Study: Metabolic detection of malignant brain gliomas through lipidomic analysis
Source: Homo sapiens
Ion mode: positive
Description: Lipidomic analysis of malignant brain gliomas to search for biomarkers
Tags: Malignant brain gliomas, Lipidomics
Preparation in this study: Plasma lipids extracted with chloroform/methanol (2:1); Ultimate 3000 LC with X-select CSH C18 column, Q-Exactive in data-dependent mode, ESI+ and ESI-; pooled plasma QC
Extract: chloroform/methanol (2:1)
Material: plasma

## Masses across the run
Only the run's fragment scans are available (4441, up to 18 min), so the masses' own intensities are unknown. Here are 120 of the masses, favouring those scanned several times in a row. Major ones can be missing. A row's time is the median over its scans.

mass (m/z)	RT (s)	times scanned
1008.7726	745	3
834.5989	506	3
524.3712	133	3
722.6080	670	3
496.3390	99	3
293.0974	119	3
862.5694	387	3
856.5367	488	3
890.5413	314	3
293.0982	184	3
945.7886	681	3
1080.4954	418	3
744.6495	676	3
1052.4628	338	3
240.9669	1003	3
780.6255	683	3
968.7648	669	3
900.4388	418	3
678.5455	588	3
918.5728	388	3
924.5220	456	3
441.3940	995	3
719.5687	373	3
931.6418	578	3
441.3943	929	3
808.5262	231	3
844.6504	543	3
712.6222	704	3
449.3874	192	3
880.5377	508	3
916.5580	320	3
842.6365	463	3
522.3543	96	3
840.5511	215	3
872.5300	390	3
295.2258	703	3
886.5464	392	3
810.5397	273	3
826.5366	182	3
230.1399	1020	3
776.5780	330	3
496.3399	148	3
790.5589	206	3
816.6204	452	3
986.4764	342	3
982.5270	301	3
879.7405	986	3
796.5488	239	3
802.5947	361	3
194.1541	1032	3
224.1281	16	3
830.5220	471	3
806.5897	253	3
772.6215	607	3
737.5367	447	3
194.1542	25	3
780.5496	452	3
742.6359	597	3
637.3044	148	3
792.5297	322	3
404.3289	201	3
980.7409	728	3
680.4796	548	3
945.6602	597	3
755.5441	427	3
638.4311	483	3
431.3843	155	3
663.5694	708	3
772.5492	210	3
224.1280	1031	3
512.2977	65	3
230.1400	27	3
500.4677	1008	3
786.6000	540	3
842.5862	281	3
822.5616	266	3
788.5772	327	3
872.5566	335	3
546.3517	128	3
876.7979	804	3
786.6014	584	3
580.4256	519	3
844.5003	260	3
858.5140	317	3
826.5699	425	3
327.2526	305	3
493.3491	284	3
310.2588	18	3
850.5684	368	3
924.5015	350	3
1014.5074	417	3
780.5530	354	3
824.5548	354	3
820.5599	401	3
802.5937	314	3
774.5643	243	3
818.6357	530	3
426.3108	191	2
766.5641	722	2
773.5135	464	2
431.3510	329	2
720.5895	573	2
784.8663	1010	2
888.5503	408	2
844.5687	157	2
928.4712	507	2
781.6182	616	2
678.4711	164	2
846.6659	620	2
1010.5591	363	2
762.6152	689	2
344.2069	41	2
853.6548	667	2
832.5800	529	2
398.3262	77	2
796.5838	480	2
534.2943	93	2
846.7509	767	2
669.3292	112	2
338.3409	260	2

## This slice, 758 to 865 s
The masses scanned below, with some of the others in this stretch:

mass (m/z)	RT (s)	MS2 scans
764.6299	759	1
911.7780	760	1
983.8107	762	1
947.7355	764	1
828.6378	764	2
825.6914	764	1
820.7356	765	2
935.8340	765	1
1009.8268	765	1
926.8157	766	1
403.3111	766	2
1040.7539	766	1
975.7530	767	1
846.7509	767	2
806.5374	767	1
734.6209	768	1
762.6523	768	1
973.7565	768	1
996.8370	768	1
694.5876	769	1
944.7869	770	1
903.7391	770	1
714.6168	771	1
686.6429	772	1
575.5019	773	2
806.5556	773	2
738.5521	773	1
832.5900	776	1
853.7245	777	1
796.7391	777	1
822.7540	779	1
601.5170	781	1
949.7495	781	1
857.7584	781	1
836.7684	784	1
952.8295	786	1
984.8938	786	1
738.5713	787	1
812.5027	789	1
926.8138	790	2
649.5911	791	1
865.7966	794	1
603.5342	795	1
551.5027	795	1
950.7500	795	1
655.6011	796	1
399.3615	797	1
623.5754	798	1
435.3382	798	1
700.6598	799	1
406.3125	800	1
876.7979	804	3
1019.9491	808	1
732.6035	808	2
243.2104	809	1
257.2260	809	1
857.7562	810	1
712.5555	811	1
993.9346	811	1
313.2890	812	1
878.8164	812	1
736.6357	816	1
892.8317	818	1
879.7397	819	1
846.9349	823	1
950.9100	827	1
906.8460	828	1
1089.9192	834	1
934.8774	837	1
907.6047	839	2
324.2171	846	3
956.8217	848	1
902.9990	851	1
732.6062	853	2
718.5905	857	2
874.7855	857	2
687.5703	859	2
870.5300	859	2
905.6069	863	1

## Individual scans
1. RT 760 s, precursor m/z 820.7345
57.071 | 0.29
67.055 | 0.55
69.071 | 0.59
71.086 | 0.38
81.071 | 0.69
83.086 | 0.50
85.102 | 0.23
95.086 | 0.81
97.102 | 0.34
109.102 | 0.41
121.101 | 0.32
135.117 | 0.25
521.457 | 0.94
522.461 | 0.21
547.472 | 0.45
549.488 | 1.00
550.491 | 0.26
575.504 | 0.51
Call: triacylglycerol; TG 48:2; C51H94O6; [M+NH4]+. Only the total of carbons and double bonds is known.
Assigned peaks: 57.071 C4H9+; 67.055 C5H7+; 69.071 C5H9+; 71.086 C5H11+; 81.071 C6H9+; 83.086 C6H11+; 85.102 C6H13+; 95.086 C7H11+; 97.102 C7H13+; 109.102 C8H13+; 121.101 C9H13+; 135.117 C10H15+; 521.457 C33H61O4+; 547.472 C35H63O4+; 549.488 C35H65O4+; 575.504 C37H67O4+

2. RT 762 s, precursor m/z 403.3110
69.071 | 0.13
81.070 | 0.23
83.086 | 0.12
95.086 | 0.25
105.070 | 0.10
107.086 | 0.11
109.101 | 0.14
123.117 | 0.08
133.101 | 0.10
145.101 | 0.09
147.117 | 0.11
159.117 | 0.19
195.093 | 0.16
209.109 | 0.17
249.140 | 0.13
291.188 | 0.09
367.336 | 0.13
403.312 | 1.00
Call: Neutral losses: HCl to 367.336. Low-mass fragments fit 159.117 C12H15+, 147.117 C11H15+, 145.101 C11H13+, 133.101 C10H13+, 123.117 C9H15+, 109.101 C8H13+, 107.086 C8H11+, 105.070 C8H9+, 95.086 C7H11+, 83.086 C6H11+, 81.070 C6H9+, 69.071 C5H9+. Candidate ion formulas, none certain: C28H39N2+ 0.44. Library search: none.

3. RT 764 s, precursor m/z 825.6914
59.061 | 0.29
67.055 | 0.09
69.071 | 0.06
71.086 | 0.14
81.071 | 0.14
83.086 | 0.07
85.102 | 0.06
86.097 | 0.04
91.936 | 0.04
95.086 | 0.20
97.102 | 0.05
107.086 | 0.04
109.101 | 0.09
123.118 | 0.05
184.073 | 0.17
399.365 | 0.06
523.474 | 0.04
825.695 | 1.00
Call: Comes out with scan 1, and together they fit one molecule, C51H94O6, as [M+NH4]+ there and [M+Na]+ here. Without that clue: Low-mass fragments fit 123.118 C9H15+, 109.101 C8H13+, 107.086 C8H11+, 97.102 C7H13+, 95.086 C7H11+, 86.097 C5H12N+, 85.102 C6H13+, 83.086 C6H11+, 81.071 C6H9+, 71.086 C5H11+, 69.071 C5H9+, 67.055 C5H7+, 59.061 C2H7N2+. No formula scored well. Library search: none.

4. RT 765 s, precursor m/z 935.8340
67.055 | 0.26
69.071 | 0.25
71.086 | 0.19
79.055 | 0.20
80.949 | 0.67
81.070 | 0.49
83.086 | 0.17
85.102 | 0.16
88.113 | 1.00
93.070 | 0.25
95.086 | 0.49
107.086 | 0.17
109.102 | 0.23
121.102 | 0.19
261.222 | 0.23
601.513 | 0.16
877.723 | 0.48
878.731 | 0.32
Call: Best ion formula, uncertain: C57H111N2O7+. This ion alone may not settle the call. Estimated probability 0.80.
Assigned peaks: 67.055 C5H7+; 69.071 C5H9+; 71.086 C5H11+; 79.055 C6H7+; 81.070 C6H9+; 83.086 C6H11+; 85.102 C6H13+; 88.113 C5H14N+; 93.070 C7H9+; 95.086 C7H11+; 107.086 C8H11+; 109.102 C8H13+; 121.102 C9H13+; 261.222 C18H29O+; 601.513 C34H69N2O6+

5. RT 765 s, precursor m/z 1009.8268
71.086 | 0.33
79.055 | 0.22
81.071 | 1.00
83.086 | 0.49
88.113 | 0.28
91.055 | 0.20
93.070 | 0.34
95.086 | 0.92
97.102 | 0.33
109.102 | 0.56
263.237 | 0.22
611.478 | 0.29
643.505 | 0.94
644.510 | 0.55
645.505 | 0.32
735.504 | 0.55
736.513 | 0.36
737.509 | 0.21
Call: Low-mass fragments fit 109.102 C8H13+, 97.102 C7H13+, 95.086 C7H11+, 93.070 C7H9+, 91.055 C7H7+, 88.113 C5H14N+, 83.086 C6H11+, 81.071 C6H9+, 79.055 C6H7+, 71.086 C5H11+. Often a marker: 91.055 (benzyl or tropylium); isomers are possible. No formula scored well. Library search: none.

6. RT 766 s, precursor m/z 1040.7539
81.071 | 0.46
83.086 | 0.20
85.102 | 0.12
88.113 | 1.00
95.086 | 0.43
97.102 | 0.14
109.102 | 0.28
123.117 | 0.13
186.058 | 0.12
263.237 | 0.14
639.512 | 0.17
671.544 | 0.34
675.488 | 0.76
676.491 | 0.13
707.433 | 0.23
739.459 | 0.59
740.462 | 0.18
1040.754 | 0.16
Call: Low-mass fragments fit 123.117 C9H15+, 109.102 C8H13+, 97.102 C7H13+, 95.086 C7H11+, 88.113 C5H14N+, 85.102 C6H13+, 83.086 C6H11+, 81.071 C6H9+. No formula scored well. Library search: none.

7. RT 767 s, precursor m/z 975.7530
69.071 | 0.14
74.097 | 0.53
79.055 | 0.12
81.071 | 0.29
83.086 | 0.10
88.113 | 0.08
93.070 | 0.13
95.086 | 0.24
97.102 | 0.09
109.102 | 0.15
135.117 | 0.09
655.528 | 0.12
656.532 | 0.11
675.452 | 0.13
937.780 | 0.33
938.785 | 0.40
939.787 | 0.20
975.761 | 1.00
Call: Low-mass fragments fit 135.117 C10H15+, 109.102 C8H13+, 97.102 C7H13+, 95.086 C7H11+, 93.070 C7H9+, 88.113 C5H14N+, 83.086 C6H11+, 81.071 C6H9+, 79.055 C6H7+, 74.097 C4H12N+, 69.071 C5H9+. No formula scored well. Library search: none.

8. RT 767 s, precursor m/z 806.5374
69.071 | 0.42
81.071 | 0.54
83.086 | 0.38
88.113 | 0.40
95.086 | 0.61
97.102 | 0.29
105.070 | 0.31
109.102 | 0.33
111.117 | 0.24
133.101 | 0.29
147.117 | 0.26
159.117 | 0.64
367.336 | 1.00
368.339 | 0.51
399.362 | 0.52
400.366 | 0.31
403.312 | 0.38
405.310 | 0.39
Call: Low-mass fragments fit 159.117 C12H15+, 147.117 C11H15+, 133.101 C10H13+, 111.117 C8H15+, 109.102 C8H13+, 105.070 C8H9+, 97.102 C7H13+, 95.086 C7H11+, 88.113 C5H14N+, 83.086 C6H11+, 81.071 C6H9+, 69.071 C5H9+. No formula scored well. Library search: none.

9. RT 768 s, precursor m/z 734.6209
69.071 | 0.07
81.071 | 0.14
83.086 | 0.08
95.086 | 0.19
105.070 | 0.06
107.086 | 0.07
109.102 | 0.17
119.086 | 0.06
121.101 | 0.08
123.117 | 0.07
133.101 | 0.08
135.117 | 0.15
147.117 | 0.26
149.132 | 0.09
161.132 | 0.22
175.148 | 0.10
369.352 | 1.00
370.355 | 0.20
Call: Low-mass fragments fit 161.132 C12H17+, 149.132 C11H17+, 147.117 C11H15+, 135.117 C10H15+, 133.101 C10H13+, 123.117 C9H15+, 121.101 C9H13+, 119.086 C9H11+, 109.102 C8H13+, 107.086 C8H11+, 105.070 C8H9+, 95.086 C7H11+, 83.086 C6H11+, 81.071 C6H9+, 69.071 C5H9+. No formula scored well. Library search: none.

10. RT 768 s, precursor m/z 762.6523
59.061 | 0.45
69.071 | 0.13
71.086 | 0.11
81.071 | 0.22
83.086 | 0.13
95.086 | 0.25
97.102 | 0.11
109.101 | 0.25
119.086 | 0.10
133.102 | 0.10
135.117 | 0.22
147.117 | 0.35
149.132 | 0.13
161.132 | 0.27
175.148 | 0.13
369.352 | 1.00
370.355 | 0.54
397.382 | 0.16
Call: Low-mass fragments fit 161.132 C12H17+, 149.132 C11H17+, 147.117 C11H15+, 135.117 C10H15+, 133.102 C10H13+, 119.086 C9H11+, 109.101 C8H13+, 97.102 C7H13+, 95.086 C7H11+, 83.086 C6H11+, 81.071 C6H9+, 71.086 C5H11+, 69.071 C5H9+, 59.061 C2H7N2+. No formula scored well. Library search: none.

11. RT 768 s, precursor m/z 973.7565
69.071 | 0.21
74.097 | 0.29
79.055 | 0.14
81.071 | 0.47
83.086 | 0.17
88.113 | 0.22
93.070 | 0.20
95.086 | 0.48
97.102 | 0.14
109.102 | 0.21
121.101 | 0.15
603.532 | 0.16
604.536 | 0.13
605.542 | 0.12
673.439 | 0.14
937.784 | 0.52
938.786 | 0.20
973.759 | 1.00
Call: Best ion formula, uncertain: C61H106KO6+. This ion alone may not settle the call. Estimated probability 0.78.
Assigned peaks: 69.071 C5H9+; 79.055 C6H7+; 81.071 C6H9+; 83.086 C6H11+; 93.070 C7H9+; 95.086 C7H11+; 97.102 C7H13+; 109.102 C8H13+; 121.101 C9H13+; 603.532 C41H72K+; 604.536 C41H73K+•; 605.542 C41H74K+; 973.759 C61H106KO6+ precursor

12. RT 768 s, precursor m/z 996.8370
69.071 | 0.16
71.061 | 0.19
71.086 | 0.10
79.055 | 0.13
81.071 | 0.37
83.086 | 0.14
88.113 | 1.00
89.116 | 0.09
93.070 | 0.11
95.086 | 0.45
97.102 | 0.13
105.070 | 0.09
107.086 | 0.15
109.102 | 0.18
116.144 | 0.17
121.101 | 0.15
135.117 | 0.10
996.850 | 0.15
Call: Low-mass fragments fit 135.117 C10H15+, 121.101 C9H13+, 116.144 C7H18N+, 109.102 C8H13+, 107.086 C8H11+, 105.070 C8H9+, 97.102 C7H13+, 95.086 C7H11+, 93.070 C7H9+, 88.113 C5H14N+, 83.086 C6H11+, 81.071 C6H9+, 79.055 C6H7+, 71.086 C5H11+, 71.061 C3H7N2+, 69.071 C5H9+. No formula scored well. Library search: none.

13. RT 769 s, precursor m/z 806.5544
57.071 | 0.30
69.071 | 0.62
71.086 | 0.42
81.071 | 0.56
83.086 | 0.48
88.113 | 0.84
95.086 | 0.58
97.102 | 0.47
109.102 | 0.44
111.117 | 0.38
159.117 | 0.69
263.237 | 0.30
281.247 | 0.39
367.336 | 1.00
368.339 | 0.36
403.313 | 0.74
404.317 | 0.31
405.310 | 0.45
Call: Low-mass fragments fit 159.117 C12H15+, 111.117 C8H15+, 109.102 C8H13+, 97.102 C7H13+, 95.086 C7H11+, 88.113 C5H14N+, 83.086 C6H11+, 81.071 C6H9+, 71.086 C5H11+, 69.071 C5H9+, 57.071 C4H9+. No formula scored well. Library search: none.

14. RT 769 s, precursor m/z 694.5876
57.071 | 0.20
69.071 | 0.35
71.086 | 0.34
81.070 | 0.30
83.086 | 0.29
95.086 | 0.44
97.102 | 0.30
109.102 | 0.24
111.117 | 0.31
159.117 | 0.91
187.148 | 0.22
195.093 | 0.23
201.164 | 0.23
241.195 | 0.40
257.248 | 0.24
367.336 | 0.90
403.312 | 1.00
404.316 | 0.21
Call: Ion C43H81ClNO3+, likely [M+NH4]+ of C43H77ClO3; structure open. Estimated probability 0.80. Class: Steroids and steroid derivatives.
Chance of each structure for C43H77ClO3 [M+NH4]+: 0.11 CCCCCCCCCCCCCCCC(=O)OC1CCC2(C)C3CCC4(C)C(C(C)CCCC(C)C)CCC4C3CC(Cl)C2(O)C1 (in silico); 0.04 CCCCCCCCCCCCCCCC(=O)OC1CC2C3CCC(C(C)CCCC(C)C)C3(C)CCC2C2(C)CCC(Cl)CC12O (in silico); 0.85 other
Assigned peaks: 57.071 C4H9+; 69.071 C5H9+; 71.086 C5H11+; 81.070 C6H9+; 83.086 C6H11+; 95.086 C7H11+; 97.102 C7H13+; 109.102 C8H13+; 111.117 C8H15+; 159.117 C12H15+; 187.148 C14H19+; 195.093 C12H16Cl+; 201.164 C15H21+; 241.195 C18H25+; 257.248 C16H33O2+; 367.336 C27H43+

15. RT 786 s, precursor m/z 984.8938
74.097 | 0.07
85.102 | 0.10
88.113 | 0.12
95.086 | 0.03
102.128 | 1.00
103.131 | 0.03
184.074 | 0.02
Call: Best ion formula, uncertain: C63H118NO6+. Estimated probability 0.86.
Assigned peaks: 85.102 C6H13+

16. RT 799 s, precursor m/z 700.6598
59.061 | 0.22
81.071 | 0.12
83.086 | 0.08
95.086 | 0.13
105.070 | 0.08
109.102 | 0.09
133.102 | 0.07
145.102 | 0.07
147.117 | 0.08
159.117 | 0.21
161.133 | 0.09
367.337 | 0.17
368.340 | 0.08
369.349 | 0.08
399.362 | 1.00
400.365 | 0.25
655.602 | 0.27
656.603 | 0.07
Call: Ion C46H86NO3+, likely [M+NH4]+ of C46H82O3; structure open. Estimated probability 0.89. Class: Steroids and steroid derivatives.
Assigned peaks: 81.071 C6H9+; 83.086 C6H11+; 95.086 C7H11+; 105.070 C8H9+; 109.102 C8H13+; 133.102 C10H13+; 145.102 C11H13+; 147.117 C11H15+; 159.117 C12H15+; 161.133 C12H17+; 367.337 C27H43+; 399.362 C28H47O+; 655.602 C44H79O3+ loss of C2H7N

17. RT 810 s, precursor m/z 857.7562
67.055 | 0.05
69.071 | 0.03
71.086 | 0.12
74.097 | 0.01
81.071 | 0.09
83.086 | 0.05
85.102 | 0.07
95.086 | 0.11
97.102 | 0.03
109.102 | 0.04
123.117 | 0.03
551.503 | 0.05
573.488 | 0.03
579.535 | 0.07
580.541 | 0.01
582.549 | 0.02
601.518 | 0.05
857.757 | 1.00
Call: Best ion formula, uncertain: C53H102NaO6+.
Assigned peaks: 67.055 C5H7+; 69.071 C5H9+; 71.086 C5H11+; 81.071 C6H9+; 83.086 C6H11+; 85.102 C6H13+; 95.086 C7H11+; 97.102 C7H13+; 109.102 C8H13+; 123.117 C9H15+; 573.488 C35H66NaO4+; 601.518 C37H70NaO4+; 857.757 C53H102NaO6+ precursor

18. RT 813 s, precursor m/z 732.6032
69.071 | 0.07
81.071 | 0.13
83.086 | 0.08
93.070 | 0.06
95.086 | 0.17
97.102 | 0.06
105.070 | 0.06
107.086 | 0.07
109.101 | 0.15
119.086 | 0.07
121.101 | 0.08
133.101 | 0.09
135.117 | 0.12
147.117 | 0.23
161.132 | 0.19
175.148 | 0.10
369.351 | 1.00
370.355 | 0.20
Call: Ion formula C47H83KNO2+; adduct and structure open. This ion alone may not settle the call. Estimated probability 0.91.
Assigned peaks: 69.071 C5H9+; 81.071 C6H9+; 83.086 C6H11+; 93.070 C7H9+; 95.086 C7H11+; 97.102 C7H13+; 105.070 C8H9+; 107.086 C8H11+; 109.101 C8H13+; 119.086 C9H11+; 121.101 C9H13+; 133.101 C10H13+; 135.117 C10H15+; 147.117 C11H15+; 161.132 C12H17+; 175.148 C13H19+; 369.351 C27H45+

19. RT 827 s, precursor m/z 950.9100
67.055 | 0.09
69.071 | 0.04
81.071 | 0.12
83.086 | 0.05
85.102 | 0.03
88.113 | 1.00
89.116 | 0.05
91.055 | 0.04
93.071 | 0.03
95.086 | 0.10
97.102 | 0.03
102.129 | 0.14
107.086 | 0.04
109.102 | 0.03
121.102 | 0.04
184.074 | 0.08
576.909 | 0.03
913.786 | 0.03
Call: Ion formula C60H120NO6+; adduct and structure open. Estimated probability 0.91.
Assigned peaks: 67.055 C5H7+; 69.071 C5H9+; 81.071 C6H9+; 83.086 C6H11+; 95.086 C7H11+; 107.086 C8H11+

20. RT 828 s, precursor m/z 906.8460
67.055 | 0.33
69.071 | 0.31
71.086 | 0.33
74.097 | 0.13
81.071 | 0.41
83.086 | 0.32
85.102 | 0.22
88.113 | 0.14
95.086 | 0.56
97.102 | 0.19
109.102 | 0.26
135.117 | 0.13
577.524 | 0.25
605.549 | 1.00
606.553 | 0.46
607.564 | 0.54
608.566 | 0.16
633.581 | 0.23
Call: Ion formula C57H112NO6+; adduct and structure open. Estimated probability 0.99.
Assigned peaks: 67.055 C5H7+; 69.071 C5H9+; 71.086 C5H11+; 81.071 C6H9+; 83.086 C6H11+; 85.102 C6H13+; 95.086 C7H11+; 97.102 C7H13+; 109.102 C8H13+; 135.117 C10H15+; 577.524 C37H69O4+; 605.549 C39H73O4+; 607.564 C39H75O4+; 633.581 C41H77O4+

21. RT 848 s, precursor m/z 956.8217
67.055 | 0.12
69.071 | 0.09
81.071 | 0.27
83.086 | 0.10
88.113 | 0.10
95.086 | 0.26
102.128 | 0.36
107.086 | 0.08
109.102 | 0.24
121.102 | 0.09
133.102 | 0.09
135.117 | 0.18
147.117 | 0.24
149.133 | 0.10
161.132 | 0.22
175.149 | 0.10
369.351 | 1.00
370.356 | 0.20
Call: Low-mass fragments fit 161.132 C12H17+, 149.133 C11H17+, 147.117 C11H15+, 135.117 C10H15+, 133.102 C10H13+, 121.102 C9H13+, 109.102 C8H13+, 107.086 C8H11+, 102.128 C6H16N+, 95.086 C7H11+, 88.113 C5H14N+, 83.086 C6H11+, 81.071 C6H9+, 69.071 C5H9+, 67.055 C5H7+. No formula scored well. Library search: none.

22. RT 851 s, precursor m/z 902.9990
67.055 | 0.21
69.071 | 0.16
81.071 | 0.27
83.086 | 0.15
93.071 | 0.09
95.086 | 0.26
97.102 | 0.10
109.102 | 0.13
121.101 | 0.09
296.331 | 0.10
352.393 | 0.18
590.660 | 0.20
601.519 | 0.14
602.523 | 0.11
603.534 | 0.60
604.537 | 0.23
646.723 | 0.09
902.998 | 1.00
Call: Low-mass fragments fit 121.101 C9H13+, 109.102 C8H13+, 97.102 C7H13+, 95.086 C7H11+, 93.071 C7H9+, 83.086 C6H11+, 81.071 C6H9+, 69.071 C5H9+, 67.055 C5H7+. No formula scored well. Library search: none.

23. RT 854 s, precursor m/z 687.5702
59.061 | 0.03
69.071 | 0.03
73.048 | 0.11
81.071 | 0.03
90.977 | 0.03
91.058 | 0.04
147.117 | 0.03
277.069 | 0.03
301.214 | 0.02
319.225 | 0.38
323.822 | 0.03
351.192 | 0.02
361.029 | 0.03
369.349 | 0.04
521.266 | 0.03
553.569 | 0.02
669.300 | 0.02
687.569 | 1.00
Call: Ion C45H76NaO3+, likely [M+Na]+ of C45H76O3; structure open. Estimated probability 0.75. Class: Steroids and steroid derivatives. This scan alone may not settle the call.
Assigned peaks: 69.071 C5H9+; 81.071 C6H9+; 147.117 C11H15+; 301.214 C18H30NaO2+; 319.225 C18H32NaO3+; 351.192 C21H28NaO3+; 687.569 C45H76NaO3+ precursor

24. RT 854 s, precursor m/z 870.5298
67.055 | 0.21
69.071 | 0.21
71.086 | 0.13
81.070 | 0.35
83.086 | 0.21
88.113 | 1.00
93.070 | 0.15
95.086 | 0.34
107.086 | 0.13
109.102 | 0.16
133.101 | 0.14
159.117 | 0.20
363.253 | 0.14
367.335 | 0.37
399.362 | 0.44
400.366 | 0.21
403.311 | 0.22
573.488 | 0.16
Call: Low-mass fragments fit 159.117 C12H15+, 133.101 C10H13+, 109.102 C8H13+, 107.086 C8H11+, 95.086 C7H11+, 93.070 C7H9+, 88.113 C5H14N+, 83.086 C6H11+, 81.070 C6H9+, 71.086 C5H11+, 69.071 C5H9+, 67.055 C5H7+. No formula scored well. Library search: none.

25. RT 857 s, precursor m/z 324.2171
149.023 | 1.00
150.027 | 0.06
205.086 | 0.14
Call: Tentatively 2-O-(3-methylbutyl) 1-O-pentyl benzene-1,2-dicarboxylate, CCCCCOC(=O)c1ccccc1C(=O)OCCC(C)C or a related isomer (C18H26O4, [M+NH4]+). Estimated probability 0.51. Class: Benzene and substituted derivatives.
Assigned peaks: 149.023 C8H5O3+

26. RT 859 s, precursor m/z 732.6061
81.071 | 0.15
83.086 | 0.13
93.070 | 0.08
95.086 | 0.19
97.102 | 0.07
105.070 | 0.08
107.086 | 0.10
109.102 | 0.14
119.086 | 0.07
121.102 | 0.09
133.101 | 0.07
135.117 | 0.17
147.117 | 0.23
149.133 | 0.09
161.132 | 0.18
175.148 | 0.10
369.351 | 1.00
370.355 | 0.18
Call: Best ion formula, uncertain: C47H83KNO2+. This ion alone may not settle the call. Estimated probability 0.61.
Assigned peaks: 81.071 C6H9+; 83.086 C6H11+; 93.070 C7H9+; 95.086 C7H11+; 97.102 C7H13+; 105.070 C8H9+; 107.086 C8H11+; 109.102 C8H13+; 119.086 C9H11+; 121.102 C9H13+; 133.101 C10H13+; 135.117 C10H15+; 147.117 C11H15+; 149.133 C11H17+; 161.132 C12H17+; 175.148 C13H19+; 369.351 C27H45+

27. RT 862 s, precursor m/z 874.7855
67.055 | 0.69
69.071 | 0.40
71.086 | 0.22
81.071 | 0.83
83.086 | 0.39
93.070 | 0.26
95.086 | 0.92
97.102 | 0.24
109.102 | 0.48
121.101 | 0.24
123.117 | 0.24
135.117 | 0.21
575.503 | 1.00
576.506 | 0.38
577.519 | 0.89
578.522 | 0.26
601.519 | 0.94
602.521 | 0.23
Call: Ion formula C55H104NO6+; adduct and structure open. Estimated probability 1.00. Class: Glycerolipids.
Assigned peaks: 67.055 C5H7+; 69.071 C5H9+; 71.086 C5H11+; 81.071 C6H9+; 83.086 C6H11+; 93.070 C7H9+; 95.086 C7H11+; 97.102 C7H13+; 109.102 C8H13+; 121.101 C9H13+; 123.117 C9H15+; 135.117 C10H15+; 575.503 C37H67O4+; 577.519 C37H69O4+; 601.519 C39H69O4+

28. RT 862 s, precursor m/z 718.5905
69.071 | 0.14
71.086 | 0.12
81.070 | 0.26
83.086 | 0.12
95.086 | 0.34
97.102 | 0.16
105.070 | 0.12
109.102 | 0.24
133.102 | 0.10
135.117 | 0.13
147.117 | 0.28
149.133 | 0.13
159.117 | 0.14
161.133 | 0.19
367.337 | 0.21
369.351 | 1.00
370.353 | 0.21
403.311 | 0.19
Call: Low-mass fragments fit 161.133 C12H17+, 159.117 C12H15+, 149.133 C11H17+, 147.117 C11H15+, 135.117 C10H15+, 133.102 C10H13+, 109.102 C8H13+, 105.070 C8H9+, 97.102 C7H13+, 95.086 C7H11+, 83.086 C6H11+, 81.070 C6H9+, 71.086 C5H11+, 69.071 C5H9+. No formula scored well. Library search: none.

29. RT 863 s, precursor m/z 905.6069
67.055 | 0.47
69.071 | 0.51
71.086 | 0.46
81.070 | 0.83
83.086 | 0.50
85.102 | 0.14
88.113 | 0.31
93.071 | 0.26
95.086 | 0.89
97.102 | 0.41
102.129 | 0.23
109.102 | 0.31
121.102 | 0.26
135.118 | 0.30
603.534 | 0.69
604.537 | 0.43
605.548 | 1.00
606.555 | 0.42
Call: Low-mass fragments fit 135.118 C10H15+, 121.102 C9H13+, 109.102 C8H13+, 102.129 C6H16N+, 97.102 C7H13+, 95.086 C7H11+, 93.071 C7H9+, 88.113 C5H14N+, 85.102 C6H13+, 83.086 C6H11+, 81.070 C6H9+, 71.086 C5H11+, 69.071 C5H9+, 67.055 C5H7+. No formula scored well. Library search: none.

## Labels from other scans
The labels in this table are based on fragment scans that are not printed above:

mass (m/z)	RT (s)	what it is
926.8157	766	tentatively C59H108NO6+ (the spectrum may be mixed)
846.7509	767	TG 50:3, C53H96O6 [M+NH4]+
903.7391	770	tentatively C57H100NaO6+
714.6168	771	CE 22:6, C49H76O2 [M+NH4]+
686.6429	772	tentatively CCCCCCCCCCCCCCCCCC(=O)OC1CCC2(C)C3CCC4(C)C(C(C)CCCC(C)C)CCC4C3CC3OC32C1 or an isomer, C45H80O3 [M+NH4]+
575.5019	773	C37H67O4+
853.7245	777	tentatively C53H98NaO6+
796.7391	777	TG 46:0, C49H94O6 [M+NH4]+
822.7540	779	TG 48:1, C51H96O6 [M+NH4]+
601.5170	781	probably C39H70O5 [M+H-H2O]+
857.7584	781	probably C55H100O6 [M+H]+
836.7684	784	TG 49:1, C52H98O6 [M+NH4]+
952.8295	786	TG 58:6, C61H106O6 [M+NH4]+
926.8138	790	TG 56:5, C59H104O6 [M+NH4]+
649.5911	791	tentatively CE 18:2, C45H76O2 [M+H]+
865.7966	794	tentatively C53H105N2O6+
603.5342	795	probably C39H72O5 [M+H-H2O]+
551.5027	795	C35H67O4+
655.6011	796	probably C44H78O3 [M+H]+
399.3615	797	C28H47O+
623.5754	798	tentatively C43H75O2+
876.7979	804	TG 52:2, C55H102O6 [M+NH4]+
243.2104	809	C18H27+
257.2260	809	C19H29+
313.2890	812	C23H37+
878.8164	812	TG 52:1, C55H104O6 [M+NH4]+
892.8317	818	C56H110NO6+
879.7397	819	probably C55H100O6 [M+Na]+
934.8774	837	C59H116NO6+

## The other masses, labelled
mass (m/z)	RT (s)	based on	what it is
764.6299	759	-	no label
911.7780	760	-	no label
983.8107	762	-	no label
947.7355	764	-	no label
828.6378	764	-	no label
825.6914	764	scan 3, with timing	probably [M+Na]+ of the molecule that gives 820.7356 (TG 48:2)
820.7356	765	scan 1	TG 48:2, C51H94O6 [M+NH4]+
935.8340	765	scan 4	tentatively C57H111N2O7+
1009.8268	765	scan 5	no label
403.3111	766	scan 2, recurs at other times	no label (perhaps background, or a peak's tail)
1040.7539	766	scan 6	no label
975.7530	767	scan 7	no label
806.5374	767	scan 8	no label
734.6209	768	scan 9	no label
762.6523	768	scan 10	no label
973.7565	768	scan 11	tentatively C61H106KO6+
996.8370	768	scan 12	no label
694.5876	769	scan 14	probably C43H77ClO3 [M+NH4]+
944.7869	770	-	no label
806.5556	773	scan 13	no label
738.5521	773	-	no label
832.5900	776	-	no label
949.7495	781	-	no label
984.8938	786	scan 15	tentatively C63H118NO6+
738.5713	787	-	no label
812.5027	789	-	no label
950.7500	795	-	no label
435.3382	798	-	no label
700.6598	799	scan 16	probably C46H82O3 [M+NH4]+
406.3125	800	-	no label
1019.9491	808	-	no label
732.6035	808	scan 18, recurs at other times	probably C47H83KNO2+ (perhaps background, or a peak's tail)
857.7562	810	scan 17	tentatively C53H102NaO6+
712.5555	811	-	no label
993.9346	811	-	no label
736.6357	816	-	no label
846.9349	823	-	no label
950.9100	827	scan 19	C60H120NO6+
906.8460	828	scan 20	C57H112NO6+
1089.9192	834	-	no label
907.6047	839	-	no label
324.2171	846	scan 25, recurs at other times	tentatively 2-O-(3-methylbutyl) 1-O-pentyl benzene-1,2-dicarboxylate or an isomer, C18H26O4 [M+NH4]+, usually a lab contaminant (perhaps background, or a peak's tail)
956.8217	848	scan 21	no label
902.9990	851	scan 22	no label
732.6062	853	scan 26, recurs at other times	tentatively C47H83KNO2+ (perhaps background, or a peak's tail)
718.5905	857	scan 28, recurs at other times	no label (perhaps background, or a peak's tail)
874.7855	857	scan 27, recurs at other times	C55H104NO6+ (perhaps background, or a peak's tail)
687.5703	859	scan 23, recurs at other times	probably C45H76O3 [M+Na]+ (perhaps background, or a peak's tail)
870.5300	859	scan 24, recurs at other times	no label (perhaps background, or a peak's tail)
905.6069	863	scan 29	no label

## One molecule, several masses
- At 765 s, 2 masses probably come from one molecule, TG 48:2 (C51H94O6): 820.7356 [M+NH4]+ and 825.6914 [M+Na]+.